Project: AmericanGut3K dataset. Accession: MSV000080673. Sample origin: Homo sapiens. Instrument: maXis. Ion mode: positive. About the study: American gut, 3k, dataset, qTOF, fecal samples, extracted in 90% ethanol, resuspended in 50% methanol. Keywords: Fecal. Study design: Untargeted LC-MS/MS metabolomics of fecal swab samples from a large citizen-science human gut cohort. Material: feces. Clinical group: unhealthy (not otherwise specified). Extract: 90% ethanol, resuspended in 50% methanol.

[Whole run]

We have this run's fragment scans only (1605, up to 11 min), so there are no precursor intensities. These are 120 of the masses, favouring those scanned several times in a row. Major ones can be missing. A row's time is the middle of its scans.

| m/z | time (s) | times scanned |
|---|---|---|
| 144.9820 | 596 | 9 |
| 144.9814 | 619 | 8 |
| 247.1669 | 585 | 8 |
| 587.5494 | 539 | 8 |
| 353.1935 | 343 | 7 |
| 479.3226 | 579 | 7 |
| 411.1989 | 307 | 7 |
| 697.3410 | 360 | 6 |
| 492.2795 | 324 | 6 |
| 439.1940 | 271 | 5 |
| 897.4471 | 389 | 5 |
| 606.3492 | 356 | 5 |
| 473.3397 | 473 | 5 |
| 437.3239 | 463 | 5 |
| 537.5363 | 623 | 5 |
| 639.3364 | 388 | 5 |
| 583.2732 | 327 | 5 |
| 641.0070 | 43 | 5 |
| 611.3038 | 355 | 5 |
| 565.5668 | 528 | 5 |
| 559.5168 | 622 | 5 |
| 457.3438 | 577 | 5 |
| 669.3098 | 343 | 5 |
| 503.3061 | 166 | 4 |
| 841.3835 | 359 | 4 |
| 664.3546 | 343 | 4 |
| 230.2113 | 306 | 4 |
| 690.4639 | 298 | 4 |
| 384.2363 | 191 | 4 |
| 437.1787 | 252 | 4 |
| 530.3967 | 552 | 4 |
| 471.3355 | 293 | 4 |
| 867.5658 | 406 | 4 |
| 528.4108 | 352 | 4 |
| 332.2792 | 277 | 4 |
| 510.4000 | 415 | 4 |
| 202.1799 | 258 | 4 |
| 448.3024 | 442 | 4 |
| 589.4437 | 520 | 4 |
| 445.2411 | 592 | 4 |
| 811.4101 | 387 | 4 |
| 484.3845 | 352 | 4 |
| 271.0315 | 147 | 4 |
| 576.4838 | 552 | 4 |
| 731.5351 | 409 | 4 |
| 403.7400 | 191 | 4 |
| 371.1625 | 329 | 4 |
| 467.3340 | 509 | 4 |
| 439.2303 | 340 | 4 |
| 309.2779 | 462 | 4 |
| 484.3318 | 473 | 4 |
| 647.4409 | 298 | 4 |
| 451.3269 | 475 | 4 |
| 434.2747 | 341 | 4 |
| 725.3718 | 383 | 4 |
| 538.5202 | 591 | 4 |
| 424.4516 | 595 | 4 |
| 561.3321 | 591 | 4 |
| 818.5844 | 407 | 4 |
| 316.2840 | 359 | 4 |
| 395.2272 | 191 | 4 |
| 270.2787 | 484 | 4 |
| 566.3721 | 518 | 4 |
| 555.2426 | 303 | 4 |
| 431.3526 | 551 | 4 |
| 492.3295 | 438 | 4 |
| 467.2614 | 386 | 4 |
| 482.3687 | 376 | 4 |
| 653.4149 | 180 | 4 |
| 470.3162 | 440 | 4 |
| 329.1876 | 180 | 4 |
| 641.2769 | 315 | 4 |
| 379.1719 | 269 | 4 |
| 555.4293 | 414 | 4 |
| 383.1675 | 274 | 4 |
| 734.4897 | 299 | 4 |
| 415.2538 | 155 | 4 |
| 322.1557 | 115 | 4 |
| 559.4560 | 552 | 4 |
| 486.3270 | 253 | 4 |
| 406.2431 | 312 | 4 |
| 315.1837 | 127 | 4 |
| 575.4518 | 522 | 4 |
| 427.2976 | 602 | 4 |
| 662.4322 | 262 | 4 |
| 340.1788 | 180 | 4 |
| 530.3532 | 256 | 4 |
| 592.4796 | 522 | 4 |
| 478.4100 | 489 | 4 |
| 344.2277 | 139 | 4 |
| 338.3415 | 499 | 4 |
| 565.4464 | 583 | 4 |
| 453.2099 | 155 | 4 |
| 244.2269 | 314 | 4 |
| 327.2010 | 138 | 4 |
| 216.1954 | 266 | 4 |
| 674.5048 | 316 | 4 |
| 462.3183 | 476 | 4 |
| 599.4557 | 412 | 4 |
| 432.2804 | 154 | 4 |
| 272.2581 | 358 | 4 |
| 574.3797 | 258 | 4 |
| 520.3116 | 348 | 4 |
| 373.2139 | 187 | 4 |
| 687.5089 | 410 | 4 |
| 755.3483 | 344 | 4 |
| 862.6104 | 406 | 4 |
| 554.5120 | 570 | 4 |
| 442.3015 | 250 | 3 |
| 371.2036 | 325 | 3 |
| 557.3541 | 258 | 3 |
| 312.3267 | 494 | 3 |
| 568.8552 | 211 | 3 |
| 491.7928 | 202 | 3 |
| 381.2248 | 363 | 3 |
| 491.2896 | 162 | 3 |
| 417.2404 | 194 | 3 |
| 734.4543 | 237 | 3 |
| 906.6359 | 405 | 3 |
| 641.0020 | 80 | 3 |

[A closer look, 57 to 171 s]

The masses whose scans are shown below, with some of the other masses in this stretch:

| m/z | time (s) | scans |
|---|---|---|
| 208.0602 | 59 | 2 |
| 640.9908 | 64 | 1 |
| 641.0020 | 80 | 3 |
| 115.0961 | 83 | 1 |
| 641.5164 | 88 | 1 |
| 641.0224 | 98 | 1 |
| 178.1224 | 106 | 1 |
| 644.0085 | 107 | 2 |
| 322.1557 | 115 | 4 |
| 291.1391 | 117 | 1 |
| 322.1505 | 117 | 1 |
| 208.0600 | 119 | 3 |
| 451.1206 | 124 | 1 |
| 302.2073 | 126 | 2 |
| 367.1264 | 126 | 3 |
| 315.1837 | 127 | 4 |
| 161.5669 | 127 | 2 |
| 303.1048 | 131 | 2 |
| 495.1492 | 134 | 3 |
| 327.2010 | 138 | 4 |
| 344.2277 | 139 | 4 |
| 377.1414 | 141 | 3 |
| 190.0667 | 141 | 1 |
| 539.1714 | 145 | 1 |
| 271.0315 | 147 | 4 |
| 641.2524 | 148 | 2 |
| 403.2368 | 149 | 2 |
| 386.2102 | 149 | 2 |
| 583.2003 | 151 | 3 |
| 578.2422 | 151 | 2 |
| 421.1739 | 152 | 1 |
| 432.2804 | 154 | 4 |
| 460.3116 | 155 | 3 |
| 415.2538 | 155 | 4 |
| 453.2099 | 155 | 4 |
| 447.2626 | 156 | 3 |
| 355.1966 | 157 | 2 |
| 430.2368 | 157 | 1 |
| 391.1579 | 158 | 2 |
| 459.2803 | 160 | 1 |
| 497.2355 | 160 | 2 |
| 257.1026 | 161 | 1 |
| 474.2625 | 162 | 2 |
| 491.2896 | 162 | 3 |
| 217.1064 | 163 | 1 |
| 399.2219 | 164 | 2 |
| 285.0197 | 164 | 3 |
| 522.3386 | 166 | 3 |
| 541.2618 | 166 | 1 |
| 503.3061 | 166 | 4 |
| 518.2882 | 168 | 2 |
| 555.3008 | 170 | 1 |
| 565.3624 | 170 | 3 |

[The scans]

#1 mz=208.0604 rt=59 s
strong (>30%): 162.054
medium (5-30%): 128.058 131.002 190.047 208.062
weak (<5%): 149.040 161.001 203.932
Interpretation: Ion formula probably C10H10NO4+.
Structure candidates for C10H9NO4 [M+H]+, most likely first: JS-1, O=C(O)C1Cc2cc(O)c(O)cc2C=N1 0.10; 2-(3,5-dihydroxy-2H-isoindol-1-yl)acetic acid, O=C(O)Cc1[nH]c(O)c2cc(O)ccc12 0.05; 2-methyl-5,6-dioxo-1,3-dihydroindole-2-carboxylic acid, CC1(C(=O)O)CC2=CC(=O)C(=O)C=C2N1 0.05; other 0.80
Assigned peaks: 208.062 = C10H10NO4+ precursor; 162.054 = C9H8NO2+ (CH2O2 lost)

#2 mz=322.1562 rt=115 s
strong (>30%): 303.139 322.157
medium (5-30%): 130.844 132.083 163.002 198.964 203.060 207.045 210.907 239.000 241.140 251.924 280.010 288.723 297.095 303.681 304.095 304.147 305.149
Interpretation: Ion formula probably C19H20N3O2+. A better scan would help confirm this.

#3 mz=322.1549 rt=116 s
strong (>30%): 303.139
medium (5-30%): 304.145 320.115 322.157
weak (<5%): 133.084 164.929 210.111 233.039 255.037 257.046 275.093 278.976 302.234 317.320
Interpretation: Ion formula probably C19H20N3O2+. A better scan would help confirm this.

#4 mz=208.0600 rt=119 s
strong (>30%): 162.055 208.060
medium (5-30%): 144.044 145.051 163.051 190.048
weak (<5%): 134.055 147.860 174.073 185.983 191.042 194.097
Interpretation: C10H10NO4+; most likely C10H9NO4 as [M+H]+. No structure assigned. A better scan would help confirm this.
Assigned peaks: 208.060 = C10H10NO4+ precursor; 162.055 = C9H8NO2+ (CH2O2 lost); 144.044 = C9H6NO+ (CH2O2 + H2O lost)

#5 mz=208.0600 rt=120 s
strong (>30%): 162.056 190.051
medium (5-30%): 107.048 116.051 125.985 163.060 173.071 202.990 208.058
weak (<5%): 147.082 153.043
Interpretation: Composition C10H10NO4+; not identified further. A better scan would help confirm this.

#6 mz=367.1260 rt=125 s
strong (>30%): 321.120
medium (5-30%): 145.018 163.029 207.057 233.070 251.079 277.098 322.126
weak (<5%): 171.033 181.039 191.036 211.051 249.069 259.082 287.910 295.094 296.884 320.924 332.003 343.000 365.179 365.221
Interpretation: Ion formula probably C20H19N2O5+. A better scan would help confirm this.

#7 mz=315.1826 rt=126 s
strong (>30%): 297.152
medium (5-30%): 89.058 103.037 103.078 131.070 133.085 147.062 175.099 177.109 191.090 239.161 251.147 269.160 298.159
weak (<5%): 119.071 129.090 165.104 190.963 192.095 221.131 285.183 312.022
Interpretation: Likely magnesium adduct ion: MgC15H31O3S+.

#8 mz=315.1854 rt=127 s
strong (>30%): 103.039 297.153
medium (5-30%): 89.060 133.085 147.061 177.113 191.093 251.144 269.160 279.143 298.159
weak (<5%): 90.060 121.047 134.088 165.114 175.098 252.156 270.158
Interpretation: Likely magnesium adduct ion: MgC15H31O3S+.

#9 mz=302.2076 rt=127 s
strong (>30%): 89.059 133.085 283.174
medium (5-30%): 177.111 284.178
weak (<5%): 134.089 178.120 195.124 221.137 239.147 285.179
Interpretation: Likely magnesium adduct ion: MgC16H31O2Na+.

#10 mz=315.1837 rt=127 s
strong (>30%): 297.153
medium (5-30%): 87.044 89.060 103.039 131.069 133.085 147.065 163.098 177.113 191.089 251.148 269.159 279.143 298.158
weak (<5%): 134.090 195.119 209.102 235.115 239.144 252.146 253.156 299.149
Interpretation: Likely magnesium adduct ion: MgC15H31O3S+.

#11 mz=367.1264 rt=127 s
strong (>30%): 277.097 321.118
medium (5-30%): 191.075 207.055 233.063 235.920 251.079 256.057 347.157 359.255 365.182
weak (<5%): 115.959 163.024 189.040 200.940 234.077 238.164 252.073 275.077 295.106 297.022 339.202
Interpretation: Ion formula probably C20H19N2O5+. A better scan would help confirm this.

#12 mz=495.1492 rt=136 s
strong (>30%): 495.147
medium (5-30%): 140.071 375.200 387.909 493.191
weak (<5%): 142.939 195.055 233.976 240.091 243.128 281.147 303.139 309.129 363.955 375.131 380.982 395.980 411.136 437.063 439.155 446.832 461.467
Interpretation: Ion formula probably C19H28KN4O9+. This ion alone may not settle the call.

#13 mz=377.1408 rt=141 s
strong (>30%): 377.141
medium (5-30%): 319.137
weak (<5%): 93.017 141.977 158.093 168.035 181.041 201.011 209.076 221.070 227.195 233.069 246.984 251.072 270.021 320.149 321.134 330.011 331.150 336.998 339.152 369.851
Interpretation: Ion formula probably C14H26NaO10+. A better scan would help confirm this.

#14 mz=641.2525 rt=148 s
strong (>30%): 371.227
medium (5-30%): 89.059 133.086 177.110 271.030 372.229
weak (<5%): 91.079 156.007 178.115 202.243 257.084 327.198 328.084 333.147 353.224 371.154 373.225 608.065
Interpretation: Fragments with one fitting formula: 89.059 C4H9O2+. Often a marker: 89.059 (polyethylene glycol unit); isomers are possible. No formula scored well. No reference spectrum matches.

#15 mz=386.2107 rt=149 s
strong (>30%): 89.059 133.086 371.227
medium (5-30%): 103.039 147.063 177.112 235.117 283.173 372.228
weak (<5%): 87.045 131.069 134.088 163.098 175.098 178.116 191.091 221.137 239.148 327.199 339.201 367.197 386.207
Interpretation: Likely magnesium adduct ion: MgC13H34N2O9+.

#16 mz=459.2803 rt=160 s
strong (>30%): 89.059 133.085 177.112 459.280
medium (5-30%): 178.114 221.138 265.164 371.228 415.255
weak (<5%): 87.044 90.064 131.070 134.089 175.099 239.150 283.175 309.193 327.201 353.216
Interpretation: [M+H]+, C20H42O11, OCCOCCOCCOCCOCCOCCOCCOCCOCCOCCO, decaethylene glycol [level 2] No standard was run, so an isomer is possible. Belongs to Organooxygen compounds.
Assigned peaks: 459.280 = C20H43O11+ precursor; 415.255 = C18H39O10+ (C2H4O lost); 371.228 = C16H35O9+ (*OCCOCCOCCOCCOCCOCCOCCOCCO); 353.216 = C16H33O8+ (*CCOCCOCCOCCOCCOCCOCCOCCO); 327.201 = C14H31O8+ (*OCCOCCOCCOCCOCCOCCOCCO); 283.175 = C12H27O7+ (*OCCOCCOCCOCCOCCOCCO); 265.164 = C12H25O6+ (*CCOCCOCCOCCOCCOCCO); 239.150 = C10H23O6+ (*OCCOCCOCCOCCOCCO); 221.138 = C10H21O5+ (*CCOCCOCCOCCOCCO); 131.070 = C6H11O3+; 89.059 = C4H9O2+ (*CCOCCO); 87.044 = C4H7O2+

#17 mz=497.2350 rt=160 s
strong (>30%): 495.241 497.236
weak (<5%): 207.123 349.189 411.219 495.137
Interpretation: Comes out with scan 16, and the two masses fit one molecule, C20H42O11, as [M+H]+ there and [M+K]+ here. The ion is then C20H42KO11+.

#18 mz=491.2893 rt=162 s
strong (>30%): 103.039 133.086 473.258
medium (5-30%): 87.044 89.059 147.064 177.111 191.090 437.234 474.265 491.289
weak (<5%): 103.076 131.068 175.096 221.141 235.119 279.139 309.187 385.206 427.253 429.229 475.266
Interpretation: Ion formula probably C28H44O5P+. The call may need more than this one scan.

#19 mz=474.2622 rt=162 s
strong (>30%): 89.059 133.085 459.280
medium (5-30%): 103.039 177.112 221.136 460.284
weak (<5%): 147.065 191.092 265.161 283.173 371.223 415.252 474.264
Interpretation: Fragments with one fitting formula: 103.039 C4H7O3+, 89.059 C4H9O2+. Often a marker: 89.059 (polyethylene glycol unit); isomers are possible. No formula scored well. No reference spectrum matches.

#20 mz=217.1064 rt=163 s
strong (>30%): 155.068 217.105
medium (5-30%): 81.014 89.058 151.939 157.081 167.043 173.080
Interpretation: Ion formula probably C10H17O5+. A better scan would help confirm this.

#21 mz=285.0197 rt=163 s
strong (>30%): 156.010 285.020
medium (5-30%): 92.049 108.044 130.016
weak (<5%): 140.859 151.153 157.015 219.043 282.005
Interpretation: Likely Sulfachloropyridazine, Nc1ccc(S(=O)(=O)Nc2ccc(Cl)nn2)cc1 (C10H9ClN4O2S, [M+H]+). Class: Benzene and substituted derivatives.
Structure candidates for C10H9ClN4O2S [M+H]+, most likely first: Sulfachloropyridazine, Nc1ccc(S(=O)(=O)Nc2ccc(Cl)nn2)cc1 0.89; Sulfaclozine, Nc1ccc(S(=O)(=O)Nc2cncc(Cl)n2)cc1 0.04; other 0.07
Assigned peaks: 285.020 = C10H10ClN4O2S+ precursor; 156.010 = C6H6NO2S+ (*S(=O)(=O)c1ccc(N)cc1); 130.016 = C4H5ClN3+ (*Nc1ccc(Cl)nn1); 108.044 = C6H6NO+ (C4H4ClN3OS lost); 92.049 = C6H6N+ (*c1ccc(N)cc1)

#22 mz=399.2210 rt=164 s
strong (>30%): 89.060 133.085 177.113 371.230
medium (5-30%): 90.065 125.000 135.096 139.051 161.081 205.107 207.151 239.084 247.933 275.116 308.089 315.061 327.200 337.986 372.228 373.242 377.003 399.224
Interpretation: C17H35O10+; most likely C17H34O10 as [M+H]+. No structure assigned.
Structure candidates for C17H34O10 [M+H]+, most likely first: O=C(O)CCOCCOCCOCCOCCOCCOCCOCCO 0.45; COC(=O)COCCOCCOCCOCCOCCOCCOCCO 0.05; other 0.50
Assigned peaks: 399.224 = C17H35O10+ precursor; 327.200 = C14H31O8+ (C3H4O2 lost); 205.107 = C9H17O5+ (C8H18O5 lost); 161.081 = C7H13O4+; 89.060 = C4H9O2+

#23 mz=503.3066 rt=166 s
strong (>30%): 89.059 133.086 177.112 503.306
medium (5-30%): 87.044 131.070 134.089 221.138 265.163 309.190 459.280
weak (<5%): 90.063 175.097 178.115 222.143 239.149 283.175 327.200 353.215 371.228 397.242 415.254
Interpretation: undecaethylene glycol, C22H46O12, [M+H]+, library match (level 2). SMILES OCCOCCOCCOCCOCCOCCOCCOCCOCCOCCOCCO.
Assigned peaks: 503.306 = C22H47O12+ precursor; 327.200 = C14H31O8+ (*OCCOCCOCCOCCOCCOCCOCCO); 283.175 = C12H27O7+ (*OCCOCCOCCOCCOCCOCCO); 265.163 = C12H25O6+ (*CCOCCOCCOCCOCCOCCO); 239.149 = C10H23O6+ (*OCCOCCOCCOCCOCCO); 221.138 = C10H21O5+ (*CCOCCOCCOCCOCCO); 175.097 = C8H15O4+; 131.070 = C6H11O3+; 89.059 = C4H9O2+ (*CCOCCO); 87.044 = C4H7O2+

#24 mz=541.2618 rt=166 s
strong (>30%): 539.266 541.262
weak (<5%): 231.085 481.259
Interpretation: Elutes with scan 23, and the two masses fit one molecule, C22H46O12, as [M+H]+ there and [M+K]+ here. The ion is then C22H46KO12+.

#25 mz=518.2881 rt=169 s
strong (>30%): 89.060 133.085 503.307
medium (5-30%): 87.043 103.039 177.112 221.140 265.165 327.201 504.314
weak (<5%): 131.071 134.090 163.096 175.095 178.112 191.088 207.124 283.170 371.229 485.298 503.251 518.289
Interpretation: Fragments with one fitting formula: 103.039 C4H7O3+, 89.060 C4H9O2+, 87.043 C4H7O2+. Often a marker: 89.060 (polyethylene glycol unit); isomers are possible. No formula scored well. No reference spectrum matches.

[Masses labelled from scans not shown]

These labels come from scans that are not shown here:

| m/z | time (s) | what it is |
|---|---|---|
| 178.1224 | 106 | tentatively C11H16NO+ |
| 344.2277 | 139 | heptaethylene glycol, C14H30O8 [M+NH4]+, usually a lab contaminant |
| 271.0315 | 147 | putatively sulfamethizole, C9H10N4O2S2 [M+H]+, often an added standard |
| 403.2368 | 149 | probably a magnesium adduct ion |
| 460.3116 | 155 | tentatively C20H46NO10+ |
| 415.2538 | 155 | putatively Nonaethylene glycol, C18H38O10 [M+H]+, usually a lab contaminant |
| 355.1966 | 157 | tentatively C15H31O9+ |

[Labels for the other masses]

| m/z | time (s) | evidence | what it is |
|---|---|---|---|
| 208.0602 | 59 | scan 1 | tentatively C10H10NO4+ |
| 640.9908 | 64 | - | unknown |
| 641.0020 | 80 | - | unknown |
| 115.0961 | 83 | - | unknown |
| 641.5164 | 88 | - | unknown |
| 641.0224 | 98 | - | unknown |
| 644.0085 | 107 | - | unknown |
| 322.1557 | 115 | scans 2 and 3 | tentatively C19H20N3O2+ |
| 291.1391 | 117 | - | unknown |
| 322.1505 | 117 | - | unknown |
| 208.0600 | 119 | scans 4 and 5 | probably C10H9NO4 [M+H]+ |
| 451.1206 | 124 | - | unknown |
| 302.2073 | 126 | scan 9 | probably a magnesium adduct ion |
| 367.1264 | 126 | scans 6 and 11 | tentatively C20H19N2O5+ |
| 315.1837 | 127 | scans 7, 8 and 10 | probably a magnesium adduct ion |
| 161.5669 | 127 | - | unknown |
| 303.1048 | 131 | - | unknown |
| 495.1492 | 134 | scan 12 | tentatively C19H28KN4O9+ |
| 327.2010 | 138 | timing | probably [M+H]+ of the molecule that gives 344.2277 (heptaethylene glycol), usually a lab contaminant |
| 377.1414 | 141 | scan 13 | tentatively C14H26NaO10+ |
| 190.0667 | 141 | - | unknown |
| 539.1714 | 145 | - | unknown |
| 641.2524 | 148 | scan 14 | unknown |
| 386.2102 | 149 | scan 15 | probably a magnesium adduct ion |
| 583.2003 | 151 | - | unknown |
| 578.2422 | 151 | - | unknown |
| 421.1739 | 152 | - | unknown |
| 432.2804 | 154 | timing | probably [M+NH4]+ of the molecule that gives 415.2538 (putatively Nonaethylene glycol), usually a lab contaminant |
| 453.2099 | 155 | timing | probably [M+K]+ of the molecule that gives 415.2538 (putatively Nonaethylene glycol), usually a lab contaminant |
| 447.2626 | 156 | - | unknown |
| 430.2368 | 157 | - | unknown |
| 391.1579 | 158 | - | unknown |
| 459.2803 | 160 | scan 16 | putatively decaethylene glycol, C20H42O11 [M+H]+, usually a lab contaminant |
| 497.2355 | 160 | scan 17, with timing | probably [M+K]+ of the molecule that gives 459.2803 (putatively decaethylene glycol), usually a lab contaminant |
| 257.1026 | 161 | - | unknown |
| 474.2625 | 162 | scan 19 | unknown |
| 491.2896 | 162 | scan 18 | tentatively C28H44O5P+ |
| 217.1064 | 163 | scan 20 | tentatively C10H17O5+ |
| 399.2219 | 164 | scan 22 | probably C17H34O10 [M+H]+ |
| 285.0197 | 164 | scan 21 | likely Sulfachloropyridazine, C10H9ClN4O2S [M+H]+, often an added standard |
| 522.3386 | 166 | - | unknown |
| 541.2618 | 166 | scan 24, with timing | probably [M+K]+ of the molecule that gives 503.3061 (putatively undecaethylene glycol), usually a lab contaminant |
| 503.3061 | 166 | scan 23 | putatively undecaethylene glycol, C22H46O12 [M+H]+, usually a lab contaminant |
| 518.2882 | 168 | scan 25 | unknown |
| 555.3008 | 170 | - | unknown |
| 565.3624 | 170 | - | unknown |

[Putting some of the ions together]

- At 139 s, 2 masses probably come from one molecule, heptaethylene glycol (C14H30O8), usually a lab contaminant: 344.2277 [M+NH4]+ and 327.2010 [M+H]+.
- At 155 s, 3 masses probably come from one molecule, putatively Nonaethylene glycol (C18H38O10), usually a lab contaminant: 415.2538 [M+H]+, 432.2804 [M+NH4]+ and 453.2099 [M+K]+.
- At 160 s, 2 masses probably come from one molecule, putatively decaethylene glycol (C20H42O11), usually a lab contaminant: 459.2803 [M+H]+ and 497.2355 [M+K]+.
- At 166 s, 2 masses probably come from one molecule, putatively undecaethylene glycol (C22H46O12), usually a lab contaminant: 503.3061 [M+H]+ and 541.2618 [M+K]+.